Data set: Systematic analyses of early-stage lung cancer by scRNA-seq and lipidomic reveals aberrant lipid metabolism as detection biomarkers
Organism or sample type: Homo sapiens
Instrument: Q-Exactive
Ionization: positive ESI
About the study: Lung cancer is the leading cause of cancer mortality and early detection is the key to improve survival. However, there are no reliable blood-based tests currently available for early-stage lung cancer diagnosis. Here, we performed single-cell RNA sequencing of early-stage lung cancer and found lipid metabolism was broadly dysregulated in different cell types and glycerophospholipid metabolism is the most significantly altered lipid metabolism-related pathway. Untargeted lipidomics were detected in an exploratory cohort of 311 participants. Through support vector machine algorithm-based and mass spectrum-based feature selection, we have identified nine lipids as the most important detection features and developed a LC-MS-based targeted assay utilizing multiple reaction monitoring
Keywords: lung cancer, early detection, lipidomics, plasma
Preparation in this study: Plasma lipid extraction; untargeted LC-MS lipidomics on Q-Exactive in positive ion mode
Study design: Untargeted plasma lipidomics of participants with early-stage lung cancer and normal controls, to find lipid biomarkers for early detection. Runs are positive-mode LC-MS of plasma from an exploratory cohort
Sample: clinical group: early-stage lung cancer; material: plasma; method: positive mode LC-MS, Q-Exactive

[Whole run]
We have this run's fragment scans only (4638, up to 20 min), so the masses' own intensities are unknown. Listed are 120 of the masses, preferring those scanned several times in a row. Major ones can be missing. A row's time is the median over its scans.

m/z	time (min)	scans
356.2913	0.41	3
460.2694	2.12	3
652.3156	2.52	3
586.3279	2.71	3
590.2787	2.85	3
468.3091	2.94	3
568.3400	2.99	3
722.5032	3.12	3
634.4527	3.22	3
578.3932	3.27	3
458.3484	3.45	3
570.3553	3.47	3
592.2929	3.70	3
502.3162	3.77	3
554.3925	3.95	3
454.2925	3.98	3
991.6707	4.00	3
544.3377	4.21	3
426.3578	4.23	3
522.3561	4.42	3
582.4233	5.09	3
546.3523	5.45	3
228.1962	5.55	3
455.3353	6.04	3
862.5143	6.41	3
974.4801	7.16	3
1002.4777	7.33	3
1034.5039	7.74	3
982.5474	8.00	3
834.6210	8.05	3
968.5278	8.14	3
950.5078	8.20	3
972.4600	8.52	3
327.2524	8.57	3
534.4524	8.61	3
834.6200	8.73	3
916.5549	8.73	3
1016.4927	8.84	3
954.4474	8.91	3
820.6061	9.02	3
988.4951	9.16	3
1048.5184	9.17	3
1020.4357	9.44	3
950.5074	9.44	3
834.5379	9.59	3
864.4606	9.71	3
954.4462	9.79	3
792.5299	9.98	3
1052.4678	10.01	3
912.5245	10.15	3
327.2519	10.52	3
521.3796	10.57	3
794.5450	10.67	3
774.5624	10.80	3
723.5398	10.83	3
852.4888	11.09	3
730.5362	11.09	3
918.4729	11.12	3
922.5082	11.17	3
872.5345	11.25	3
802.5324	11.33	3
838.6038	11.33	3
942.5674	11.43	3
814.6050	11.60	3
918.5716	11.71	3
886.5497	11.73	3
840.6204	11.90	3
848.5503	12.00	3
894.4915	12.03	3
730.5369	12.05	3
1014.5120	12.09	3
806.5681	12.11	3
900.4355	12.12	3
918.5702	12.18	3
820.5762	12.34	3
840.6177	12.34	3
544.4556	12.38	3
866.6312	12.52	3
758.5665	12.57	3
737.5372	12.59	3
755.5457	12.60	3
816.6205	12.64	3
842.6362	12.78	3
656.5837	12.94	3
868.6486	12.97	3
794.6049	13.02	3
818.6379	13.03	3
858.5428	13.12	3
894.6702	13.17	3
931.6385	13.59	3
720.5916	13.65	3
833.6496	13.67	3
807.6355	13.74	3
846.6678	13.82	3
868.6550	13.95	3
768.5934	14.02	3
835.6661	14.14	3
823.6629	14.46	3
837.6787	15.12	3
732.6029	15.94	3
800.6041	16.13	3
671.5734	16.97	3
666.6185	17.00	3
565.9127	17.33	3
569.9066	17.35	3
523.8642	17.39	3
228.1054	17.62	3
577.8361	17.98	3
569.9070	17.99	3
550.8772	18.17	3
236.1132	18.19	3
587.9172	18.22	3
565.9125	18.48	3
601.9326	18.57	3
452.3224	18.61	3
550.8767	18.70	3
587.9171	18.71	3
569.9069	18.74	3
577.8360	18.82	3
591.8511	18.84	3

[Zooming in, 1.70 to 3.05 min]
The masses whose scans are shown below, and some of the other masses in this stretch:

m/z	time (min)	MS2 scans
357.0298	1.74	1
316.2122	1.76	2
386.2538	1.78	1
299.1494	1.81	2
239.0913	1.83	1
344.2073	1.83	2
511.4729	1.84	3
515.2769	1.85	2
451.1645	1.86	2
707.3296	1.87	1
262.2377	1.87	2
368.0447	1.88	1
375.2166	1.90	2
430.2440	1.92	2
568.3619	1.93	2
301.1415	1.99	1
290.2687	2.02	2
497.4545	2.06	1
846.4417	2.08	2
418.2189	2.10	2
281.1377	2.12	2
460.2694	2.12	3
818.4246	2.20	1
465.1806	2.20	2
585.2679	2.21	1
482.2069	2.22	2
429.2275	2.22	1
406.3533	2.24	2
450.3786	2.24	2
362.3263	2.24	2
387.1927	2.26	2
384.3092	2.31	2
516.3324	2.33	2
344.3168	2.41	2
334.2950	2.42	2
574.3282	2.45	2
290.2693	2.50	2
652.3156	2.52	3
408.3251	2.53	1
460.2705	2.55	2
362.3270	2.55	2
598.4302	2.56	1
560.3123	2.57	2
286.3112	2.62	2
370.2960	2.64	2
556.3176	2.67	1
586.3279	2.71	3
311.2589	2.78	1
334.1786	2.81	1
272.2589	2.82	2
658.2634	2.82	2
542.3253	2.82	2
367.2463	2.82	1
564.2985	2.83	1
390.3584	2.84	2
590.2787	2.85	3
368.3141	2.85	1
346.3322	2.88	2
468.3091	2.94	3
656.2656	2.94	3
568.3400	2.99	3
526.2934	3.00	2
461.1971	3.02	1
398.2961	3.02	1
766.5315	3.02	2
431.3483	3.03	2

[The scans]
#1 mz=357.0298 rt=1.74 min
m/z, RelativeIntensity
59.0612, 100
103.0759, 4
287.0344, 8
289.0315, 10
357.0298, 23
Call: Tentative formulas, best first: C7H15N2NaO11P+, score 0.09. By mass alone: 59.0612 C2H7N2+.

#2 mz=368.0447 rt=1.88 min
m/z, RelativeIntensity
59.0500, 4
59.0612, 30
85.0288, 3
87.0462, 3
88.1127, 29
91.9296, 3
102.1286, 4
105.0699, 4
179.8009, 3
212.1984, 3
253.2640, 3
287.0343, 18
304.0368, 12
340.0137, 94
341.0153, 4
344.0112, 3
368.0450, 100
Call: Mass differences fit C2H4 to 340.0137. By mass alone: 88.1127 C5H14N+, 59.0612 C2H7N2+.

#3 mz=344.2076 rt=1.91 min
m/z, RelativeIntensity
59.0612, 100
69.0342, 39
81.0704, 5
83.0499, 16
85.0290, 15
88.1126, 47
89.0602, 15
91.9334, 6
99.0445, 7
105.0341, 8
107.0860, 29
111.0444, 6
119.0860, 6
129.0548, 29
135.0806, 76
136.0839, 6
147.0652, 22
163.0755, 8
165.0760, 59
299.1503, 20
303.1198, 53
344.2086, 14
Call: Mass differences fit C2H7N to 299.1503. By mass alone: 119.0860 C9H11+, 107.0860 C8H11+, 89.0602 C4H9O2+, 88.1126 C5H14N+, 85.0290 C4H5O2+, 81.0704 C6H9+, 59.0612 C2H7N2+.

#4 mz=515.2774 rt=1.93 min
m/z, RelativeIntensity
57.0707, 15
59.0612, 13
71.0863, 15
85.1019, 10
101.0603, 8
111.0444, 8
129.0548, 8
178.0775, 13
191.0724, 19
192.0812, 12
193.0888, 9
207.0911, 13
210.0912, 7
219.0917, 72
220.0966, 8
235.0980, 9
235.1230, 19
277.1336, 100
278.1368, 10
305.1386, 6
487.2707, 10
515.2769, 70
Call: By mass alone: 85.1019 C6H13+, 71.0863 C5H11+, 59.0612 C2H7N2+, 57.0707 C4H9+.

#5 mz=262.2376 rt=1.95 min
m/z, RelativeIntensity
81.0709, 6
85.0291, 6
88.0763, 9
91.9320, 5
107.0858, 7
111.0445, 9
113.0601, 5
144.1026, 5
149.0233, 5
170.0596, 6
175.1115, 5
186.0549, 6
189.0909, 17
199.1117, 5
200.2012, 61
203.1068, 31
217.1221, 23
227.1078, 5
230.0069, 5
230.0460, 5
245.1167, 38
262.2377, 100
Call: Best ion formula, uncertain: C14H32NO3+. A better scan would help confirm this.

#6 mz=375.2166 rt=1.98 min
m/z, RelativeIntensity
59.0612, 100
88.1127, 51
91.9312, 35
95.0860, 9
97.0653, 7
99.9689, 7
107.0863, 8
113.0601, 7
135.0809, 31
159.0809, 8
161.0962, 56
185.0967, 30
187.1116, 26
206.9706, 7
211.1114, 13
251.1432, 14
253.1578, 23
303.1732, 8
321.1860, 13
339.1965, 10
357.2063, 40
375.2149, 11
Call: Composition C22H31O5+; not identified further. Likely class: Steroids and steroid derivatives.
Peak formulas, by exact mass: m/z 95.0860 C7H11+; m/z 97.0653 C6H9O+; m/z 107.0863 C8H11+; m/z 113.0601 C6H9O2+; m/z 135.0809 C9H11O+; m/z 159.0809 C11H11O+; m/z 161.0962 C11H13O+; m/z 185.0967 C13H13O+; m/z 187.1116 C13H15O+; m/z 211.1114 C15H15O+; m/z 253.1578 C18H21O+; m/z 303.1732 C22H23O+; m/z 321.1860 C22H25O2+; m/z 339.1965 C22H27O3+; m/z 357.2063 C22H29O4+; m/z 375.2149 precursor

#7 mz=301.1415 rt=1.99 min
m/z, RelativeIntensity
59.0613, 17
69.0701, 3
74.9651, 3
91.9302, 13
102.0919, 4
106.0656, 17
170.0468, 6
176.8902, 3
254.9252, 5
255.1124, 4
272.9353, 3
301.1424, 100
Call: By mass alone: 106.0656 C7H8N+, 69.0701 C5H9+, 59.0613 C2H7N2+.

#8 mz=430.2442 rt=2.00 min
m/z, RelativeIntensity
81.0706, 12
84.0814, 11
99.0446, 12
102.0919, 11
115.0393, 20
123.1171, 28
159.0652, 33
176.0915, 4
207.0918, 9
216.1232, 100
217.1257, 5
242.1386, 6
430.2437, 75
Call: [M+H]+ of C21H35NO8, probably COC(=O)CCC(=O)OCCN1C(C)(C)CC(OC(=O)CCC(=O)OC)CC1(C)C. Likely class: Carboxylic acids and derivatives.
Possible structures for C21H35NO8 [M+H]+ (probability): COC(=O)CCC(=O)OCCN1C(C)(C)CC(OC(=O)CCC(=O)OC)CC1(C)C, p=0.78; none of these, p=0.22
Peak formulas, by exact mass: m/z 81.0706 C6H9+; m/z 84.0814 C5H10N+ tetrahydropyridinium (piperidine type); m/z 99.0446 C5H7O2+; m/z 102.0919 C5H12NO+; m/z 115.0393 C5H7O3+ (*C(=O)CCC(=O)OC); m/z 123.1171 C9H15+; m/z 159.0652 C7H11O4+ (*CCOC(=O)CCC(=O)OC); m/z 176.0915 C7H14NO4+; m/z 216.1232 C10H18NO4+; m/z 242.1386 C12H20NO4+; m/z 430.2437 precursor

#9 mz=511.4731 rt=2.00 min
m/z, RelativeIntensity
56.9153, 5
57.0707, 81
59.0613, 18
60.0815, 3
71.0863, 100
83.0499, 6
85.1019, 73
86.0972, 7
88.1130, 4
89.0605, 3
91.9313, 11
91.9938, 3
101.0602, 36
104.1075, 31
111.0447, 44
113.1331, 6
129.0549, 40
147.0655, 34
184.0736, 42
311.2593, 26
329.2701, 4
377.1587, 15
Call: By mass alone: 113.1331 C8H17+, 104.1075 C5H14NO+, 86.0972 C5H12N+, 85.1019 C6H13+, 71.0863 C5H11+, 59.0613 C2H7N2+, 57.0707 C4H9+. Possible markers: 104.1075 (choline).

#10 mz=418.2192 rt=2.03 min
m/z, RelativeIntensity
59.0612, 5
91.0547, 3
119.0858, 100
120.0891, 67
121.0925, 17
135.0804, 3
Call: By mass alone: 119.0858 C9H11+, 59.0612 C2H7N2+.

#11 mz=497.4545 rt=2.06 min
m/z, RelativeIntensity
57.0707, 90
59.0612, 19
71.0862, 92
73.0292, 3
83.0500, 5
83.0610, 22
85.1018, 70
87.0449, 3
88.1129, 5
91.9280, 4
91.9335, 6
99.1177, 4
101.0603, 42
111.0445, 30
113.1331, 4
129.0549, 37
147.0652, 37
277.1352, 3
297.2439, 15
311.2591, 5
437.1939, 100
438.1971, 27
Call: Best ion formula, uncertain: C31H61O4+. Likely class: Fatty Acyls.
Peak formulas, by exact mass: m/z 57.0707 C4H9+; m/z 71.0862 C5H11+; m/z 83.0500 C5H7O+; m/z 85.1018 C6H13+; m/z 101.0603 C5H9O2+; m/z 111.0445 C6H7O2+; m/z 113.1331 C8H17+; m/z 129.0549 C6H9O3+; m/z 147.0652 C6H11O4+; m/z 297.2439 C18H33O3+; m/z 311.2591 C19H35O3+

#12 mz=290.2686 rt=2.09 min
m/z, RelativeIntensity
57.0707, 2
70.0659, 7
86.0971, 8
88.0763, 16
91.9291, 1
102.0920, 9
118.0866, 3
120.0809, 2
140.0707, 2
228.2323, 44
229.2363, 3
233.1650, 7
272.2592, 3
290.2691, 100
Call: Tentatively 2-[decyl-[2-(2-hydroxyethoxy)ethyl]amino]ethanol, CCCCCCCCCCN(CCO)CCOCCO or a related isomer (C16H35NO3, [M+H]+). Likely class: Organonitrogen compounds.
Peak formulas, by exact mass: m/z 57.0707 C4H9+; m/z 70.0659 C4H8N+; m/z 86.0971 C5H12N+; m/z 88.0763 C4H10NO+; m/z 102.0920 C5H12NO+; m/z 118.0866 C5H12NO2+; m/z 228.2323 C14H30NO+; m/z 272.2592 C16H34NO2+; m/z 290.2691 precursor

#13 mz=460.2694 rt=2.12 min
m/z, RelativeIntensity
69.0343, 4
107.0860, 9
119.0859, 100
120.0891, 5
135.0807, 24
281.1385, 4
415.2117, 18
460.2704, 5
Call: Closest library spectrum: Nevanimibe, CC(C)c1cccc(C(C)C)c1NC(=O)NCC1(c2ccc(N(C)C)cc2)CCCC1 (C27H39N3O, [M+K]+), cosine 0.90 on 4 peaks; too weak to name it. Tentative formulas, best first: C26H38NO6+, score 0.55. Under C26H38NO6+: assigned ions: 415.2117 C24H31O6+, 281.1385 C15H21O5+, 135.0807 C9H11O+, 119.0859 C9H11+, 107.0860 C8H11+, 69.0343 C4H5O+. Mass differences fit C2H7N to 415.2117.

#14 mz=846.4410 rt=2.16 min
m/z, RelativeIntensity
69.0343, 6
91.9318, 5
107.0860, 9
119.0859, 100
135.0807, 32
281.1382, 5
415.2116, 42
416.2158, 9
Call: By mass alone: 119.0859 C9H11+, 107.0860 C8H11+.

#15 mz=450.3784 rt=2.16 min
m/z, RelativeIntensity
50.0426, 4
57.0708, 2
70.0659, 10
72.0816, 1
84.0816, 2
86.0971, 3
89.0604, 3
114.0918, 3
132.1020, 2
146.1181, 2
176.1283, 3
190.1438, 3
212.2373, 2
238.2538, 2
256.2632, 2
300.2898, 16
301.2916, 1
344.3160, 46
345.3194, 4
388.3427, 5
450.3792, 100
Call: Tentatively CCCCCCCCCCCCN(CCOCCOCCO)CCOCCOCCO or a related isomer (C24H51NO6, [M+H]+).
Possible structures for C24H51NO6 [M+H]+ (probability): CCCCCCCCCCCCN(CCOCCOCCO)CCOCCOCCO, p=0.40; CCCCCCCCCCCCN(CCOCCO)CCOCCOCCOCCO (in silico), p=0.04; none of these, p=0.56
Peak formulas, by exact mass: m/z 70.0659 C4H8N+; m/z 84.0816 C5H10N+; m/z 86.0971 C5H12N+; m/z 114.0918 C6H12NO+; m/z 132.1020 C6H14NO2+; m/z 146.1181 C7H16NO2+; m/z 176.1283 C8H18NO3+; m/z 190.1438 C9H20NO3+; m/z 212.2373 C14H30N+; m/z 256.2632 C16H34NO+; m/z 300.2898 C18H38NO2+; m/z 344.3160 C20H42NO3+; m/z 388.3427 C22H46NO4+; m/z 450.3792 precursor

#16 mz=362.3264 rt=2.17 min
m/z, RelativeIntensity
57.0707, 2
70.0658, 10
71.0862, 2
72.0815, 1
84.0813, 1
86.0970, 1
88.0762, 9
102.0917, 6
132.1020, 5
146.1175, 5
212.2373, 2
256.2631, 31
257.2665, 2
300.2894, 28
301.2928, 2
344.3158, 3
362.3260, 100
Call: Tentatively CCCCCCCCCCCCN(CCOCCO)CCOCCO or a related isomer (C20H43NO4, [M+H]+). Likely class: Organonitrogen compounds.
Peak formulas, by exact mass: m/z 57.0707 C4H9+; m/z 70.0658 C4H8N+; m/z 71.0862 C5H11+; m/z 86.0970 C5H12N+; m/z 88.0762 C4H10NO+; m/z 102.0917 C5H12NO+; m/z 132.1020 C6H14NO2+; m/z 146.1175 C7H16NO2+; m/z 212.2373 C14H30N+; m/z 256.2631 C16H34NO+; m/z 300.2894 C18H38NO2+; m/z 344.3158 C20H42NO3+; m/z 362.3260 precursor

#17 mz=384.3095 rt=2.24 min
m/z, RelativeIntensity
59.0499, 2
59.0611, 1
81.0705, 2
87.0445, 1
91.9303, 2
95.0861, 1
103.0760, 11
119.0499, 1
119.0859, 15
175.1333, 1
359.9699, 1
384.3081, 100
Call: Comes out with scan 16, and together they fit one molecule, C20H43NO4, as [M+H]+ there and [M+Na]+ here. So this ion is probably C20H43NNaO4+.
Peak formulas, by exact mass: m/z 59.0499 C3H7O+; m/z 81.0705 C6H9+; m/z 87.0445 C4H7O2+; m/z 95.0861 C7H11+; m/z 103.0760 C5H11O2+; m/z 119.0859 C9H11+; m/z 384.3081 precursor

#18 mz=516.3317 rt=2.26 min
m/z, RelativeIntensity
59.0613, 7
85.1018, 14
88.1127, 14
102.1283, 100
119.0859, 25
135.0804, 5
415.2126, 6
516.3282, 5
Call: Tentative formulas, best first: C30H46NO6+, score 0.54. Under C30H46NO6+: fragment formulas: 415.2126 C24H31O6+, 135.0804 C9H11O+, 119.0859 C9H11+, 102.1283 C6H16N+, 88.1127 C5H14N+, 85.1018 C6H13+.

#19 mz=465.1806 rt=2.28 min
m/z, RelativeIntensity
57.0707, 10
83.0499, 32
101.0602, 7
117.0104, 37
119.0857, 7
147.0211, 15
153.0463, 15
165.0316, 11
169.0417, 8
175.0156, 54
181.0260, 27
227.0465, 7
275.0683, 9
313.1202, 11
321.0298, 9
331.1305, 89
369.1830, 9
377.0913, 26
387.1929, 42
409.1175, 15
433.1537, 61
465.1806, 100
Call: Best ion formula, uncertain: C20H35O8P2+. This ion alone may not settle the call.
Peak formulas, by exact mass: m/z 57.0707 C4H9+; m/z 83.0499 C5H7O+; m/z 101.0602 C5H9O2+; m/z 119.0857 C9H11+; m/z 147.0211 C5H8O3P+; m/z 165.0316 C5H10O4P+; m/z 175.0156 C6H8O4P+; m/z 181.0260 C5H10O5P+; m/z 227.0465 C10H12O4P+; m/z 313.1202 C15H22O5P+; m/z 321.0298 C11H15O7P2+; m/z 369.1830 C19H30O5P+; m/z 377.0913 C15H23O7P2+; m/z 409.1175 C16H27O8P2+; m/z 433.1537 C19H31O7P2+; m/z 465.1806 precursor

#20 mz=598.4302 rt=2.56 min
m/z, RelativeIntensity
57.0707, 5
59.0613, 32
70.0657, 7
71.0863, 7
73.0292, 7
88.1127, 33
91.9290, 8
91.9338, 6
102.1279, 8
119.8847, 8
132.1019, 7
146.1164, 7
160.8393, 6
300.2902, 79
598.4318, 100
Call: By mass alone: 102.1279 C6H16N+, 88.1127 C5H14N+, 73.0292 C3H5O2+, 71.0863 C5H11+, 70.0657 C4H8N+, 59.0613 C2H7N2+, 57.0707 C4H9+.

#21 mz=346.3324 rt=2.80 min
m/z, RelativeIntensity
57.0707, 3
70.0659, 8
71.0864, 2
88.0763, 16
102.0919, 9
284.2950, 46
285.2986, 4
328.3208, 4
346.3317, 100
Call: Tentatively 2-[2-(2-hydroxyethoxy)ethyl-tetradecylamino]ethanol, CCCCCCCCCCCCCCN(CCO)CCOCCO or a related isomer (C20H43NO3, [M+H]+).
Peak formulas, by exact mass: m/z 57.0707 C4H9+; m/z 70.0659 C4H8N+; m/z 71.0864 C5H11+; m/z 88.0763 C4H10NO+; m/z 102.0919 C5H12NO+; m/z 284.2950 C18H38NO+; m/z 328.3208 C20H42NO2+; m/z 346.3317 precursor

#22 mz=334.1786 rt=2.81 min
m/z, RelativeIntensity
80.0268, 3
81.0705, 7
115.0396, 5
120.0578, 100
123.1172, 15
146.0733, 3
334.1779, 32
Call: Likely formula C16H28ClNO4 ([M+H]+, ion C16H29ClNO4+).
Possible structures for C16H28ClNO4 [M+H]+ (probability): CC1(C)CC(OC(=O)CCCC(=O)O)CC(C)(C)N1CCCl (in silico), p=0.14; none of these, p=0.86
Peak formulas, by exact mass: m/z 81.0705 C6H9+; m/z 115.0396 C5H7O3+; m/z 120.0578 C5H11ClN+; m/z 123.1172 C9H15+; m/z 334.1779 precursor

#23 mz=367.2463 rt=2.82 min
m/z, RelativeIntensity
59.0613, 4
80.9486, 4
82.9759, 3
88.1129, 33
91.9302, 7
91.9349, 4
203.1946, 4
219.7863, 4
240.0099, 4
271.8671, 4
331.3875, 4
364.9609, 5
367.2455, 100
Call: Composition C19H36NaO5+; not identified further. This ion alone may not settle the call.

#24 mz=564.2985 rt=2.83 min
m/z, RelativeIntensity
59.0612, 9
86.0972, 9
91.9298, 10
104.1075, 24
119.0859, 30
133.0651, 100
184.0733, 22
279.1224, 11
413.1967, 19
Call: By mass alone: 119.0859 C9H11+, 104.1075 C5H14NO+, 86.0972 C5H12N+, 59.0612 C2H7N2+. Possible markers: 104.1075 (choline).

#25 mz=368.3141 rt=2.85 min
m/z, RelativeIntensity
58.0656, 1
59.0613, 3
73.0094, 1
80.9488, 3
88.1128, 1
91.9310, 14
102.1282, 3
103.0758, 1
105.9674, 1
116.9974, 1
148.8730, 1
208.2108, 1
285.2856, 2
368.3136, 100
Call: Elutes with scan 21, and together they fit one molecule, C20H43NO3, as [M+H]+ there and [M+Na]+ here. So this ion is probably C20H43NNaO3+.

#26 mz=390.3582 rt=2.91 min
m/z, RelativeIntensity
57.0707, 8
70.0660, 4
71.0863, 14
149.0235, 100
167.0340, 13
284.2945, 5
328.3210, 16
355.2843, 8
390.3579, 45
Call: Composition C22H48NO4+; not identified further.

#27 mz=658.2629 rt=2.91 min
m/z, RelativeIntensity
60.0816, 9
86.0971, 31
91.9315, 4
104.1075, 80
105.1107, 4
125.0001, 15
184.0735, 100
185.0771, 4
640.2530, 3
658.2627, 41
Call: By mass alone: 104.1075 C5H14NO+, 86.0971 C5H12N+, 60.0816 C3H10N+. Possible markers: 104.1075 (choline).

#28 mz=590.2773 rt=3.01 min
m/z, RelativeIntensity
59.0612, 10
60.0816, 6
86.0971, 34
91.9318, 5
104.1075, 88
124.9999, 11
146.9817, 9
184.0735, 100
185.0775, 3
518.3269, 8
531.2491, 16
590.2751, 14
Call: By mass alone: 104.1075 C5H14NO+, 86.0971 C5H12N+, 60.0816 C3H10N+, 59.0612 C2H7N2+. Possible markers: 104.1075 (choline).

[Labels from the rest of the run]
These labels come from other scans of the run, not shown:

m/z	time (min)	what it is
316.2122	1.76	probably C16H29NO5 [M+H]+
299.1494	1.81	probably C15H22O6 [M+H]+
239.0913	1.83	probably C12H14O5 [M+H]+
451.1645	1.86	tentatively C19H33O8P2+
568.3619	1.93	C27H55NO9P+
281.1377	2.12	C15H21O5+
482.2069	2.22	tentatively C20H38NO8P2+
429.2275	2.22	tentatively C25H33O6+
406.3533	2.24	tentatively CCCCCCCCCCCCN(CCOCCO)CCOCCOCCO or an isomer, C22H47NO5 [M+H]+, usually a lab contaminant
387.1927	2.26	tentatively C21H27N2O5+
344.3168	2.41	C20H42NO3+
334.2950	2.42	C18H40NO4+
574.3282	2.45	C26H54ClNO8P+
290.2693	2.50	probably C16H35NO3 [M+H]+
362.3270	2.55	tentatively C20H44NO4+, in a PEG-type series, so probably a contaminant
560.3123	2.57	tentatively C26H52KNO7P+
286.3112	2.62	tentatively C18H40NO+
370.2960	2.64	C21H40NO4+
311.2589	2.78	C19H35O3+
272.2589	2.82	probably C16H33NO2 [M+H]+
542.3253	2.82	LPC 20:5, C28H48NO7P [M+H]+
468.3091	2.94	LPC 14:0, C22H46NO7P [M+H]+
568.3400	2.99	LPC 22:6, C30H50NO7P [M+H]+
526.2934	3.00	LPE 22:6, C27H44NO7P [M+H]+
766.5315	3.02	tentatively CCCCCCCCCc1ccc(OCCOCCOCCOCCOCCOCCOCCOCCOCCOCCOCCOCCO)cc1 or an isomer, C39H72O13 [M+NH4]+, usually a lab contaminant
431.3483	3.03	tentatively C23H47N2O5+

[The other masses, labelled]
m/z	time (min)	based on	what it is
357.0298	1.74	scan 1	unknown
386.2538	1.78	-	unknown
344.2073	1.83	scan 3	unknown
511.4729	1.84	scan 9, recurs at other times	unknown (perhaps background, or a peak's tail)
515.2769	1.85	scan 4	unknown
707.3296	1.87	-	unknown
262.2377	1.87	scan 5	tentatively C14H32NO3+
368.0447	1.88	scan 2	unknown
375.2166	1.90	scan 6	C22H31O5+
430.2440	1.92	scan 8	likely COC(=O)CCC(=O)OCCN1C(C)(C)CC(OC(=O)CCC(=O)OC)CC1(C)C, C21H35NO8 [M+H]+, usually a lab contaminant
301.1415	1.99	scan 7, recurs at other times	unknown (perhaps background, or a peak's tail)
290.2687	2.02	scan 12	tentatively 2-[decyl-[2-(2-hydroxyethoxy)ethyl]amino]ethanol or an isomer, C16H35NO3 [M+H]+, usually a lab contaminant
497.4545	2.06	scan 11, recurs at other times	tentatively C31H61O4+ (perhaps background, or a peak's tail)
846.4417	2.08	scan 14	unknown
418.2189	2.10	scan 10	unknown
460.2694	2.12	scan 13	unknown
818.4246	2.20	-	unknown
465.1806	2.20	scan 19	tentatively C20H35O8P2+
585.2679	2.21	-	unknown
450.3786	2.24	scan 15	tentatively CCCCCCCCCCCCN(CCOCCOCCO)CCOCCOCCO or an isomer, C24H51NO6 [M+H]+, usually a lab contaminant
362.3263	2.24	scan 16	tentatively CCCCCCCCCCCCN(CCOCCO)CCOCCO or an isomer, C20H43NO4 [M+H]+, usually a lab contaminant
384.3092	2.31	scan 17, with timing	probably [M+Na]+ of the molecule that gives 362.3263 (tentatively CCCCCCCCCCCCN(CCOCCO)CCOCCO or an isomer), usually a lab contaminant
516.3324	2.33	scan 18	unknown
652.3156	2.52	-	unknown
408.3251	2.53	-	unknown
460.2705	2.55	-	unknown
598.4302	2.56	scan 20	unknown
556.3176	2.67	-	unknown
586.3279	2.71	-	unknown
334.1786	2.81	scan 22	probably C16H28ClNO4 [M+H]+
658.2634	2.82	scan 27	unknown
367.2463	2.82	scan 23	probably C19H36NaO5+
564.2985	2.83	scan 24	unknown
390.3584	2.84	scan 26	probably C22H48NO4+
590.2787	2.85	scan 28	unknown
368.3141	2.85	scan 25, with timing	probably [M+Na]+ of the molecule that gives 346.3322 (C20H43NO3), usually a lab contaminant
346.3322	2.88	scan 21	tentatively 2-[2-(2-hydroxyethoxy)ethyl-tetradecylamino]ethanol or an isomer, C20H43NO3 [M+H]+, usually a lab contaminant
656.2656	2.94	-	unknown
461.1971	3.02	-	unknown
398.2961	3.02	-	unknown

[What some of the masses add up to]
- At 2.24 min, 2 masses probably come from one molecule, tentatively CCCCCCCCCCCCN(CCOCCO)CCOCCO or an isomer (C20H43NO4), usually a lab contaminant: 362.3263 [M+H]+ and 384.3092 [M+Na]+.
- At 2.88 min, 2 masses probably come from one molecule, tentatively 2-[2-(2-hydroxyethoxy)ethyl-tetradecylamino]ethanol or an isomer (C20H43NO3), usually a lab contaminant: 346.3322 [M+H]+ and 368.3141 [M+Na]+.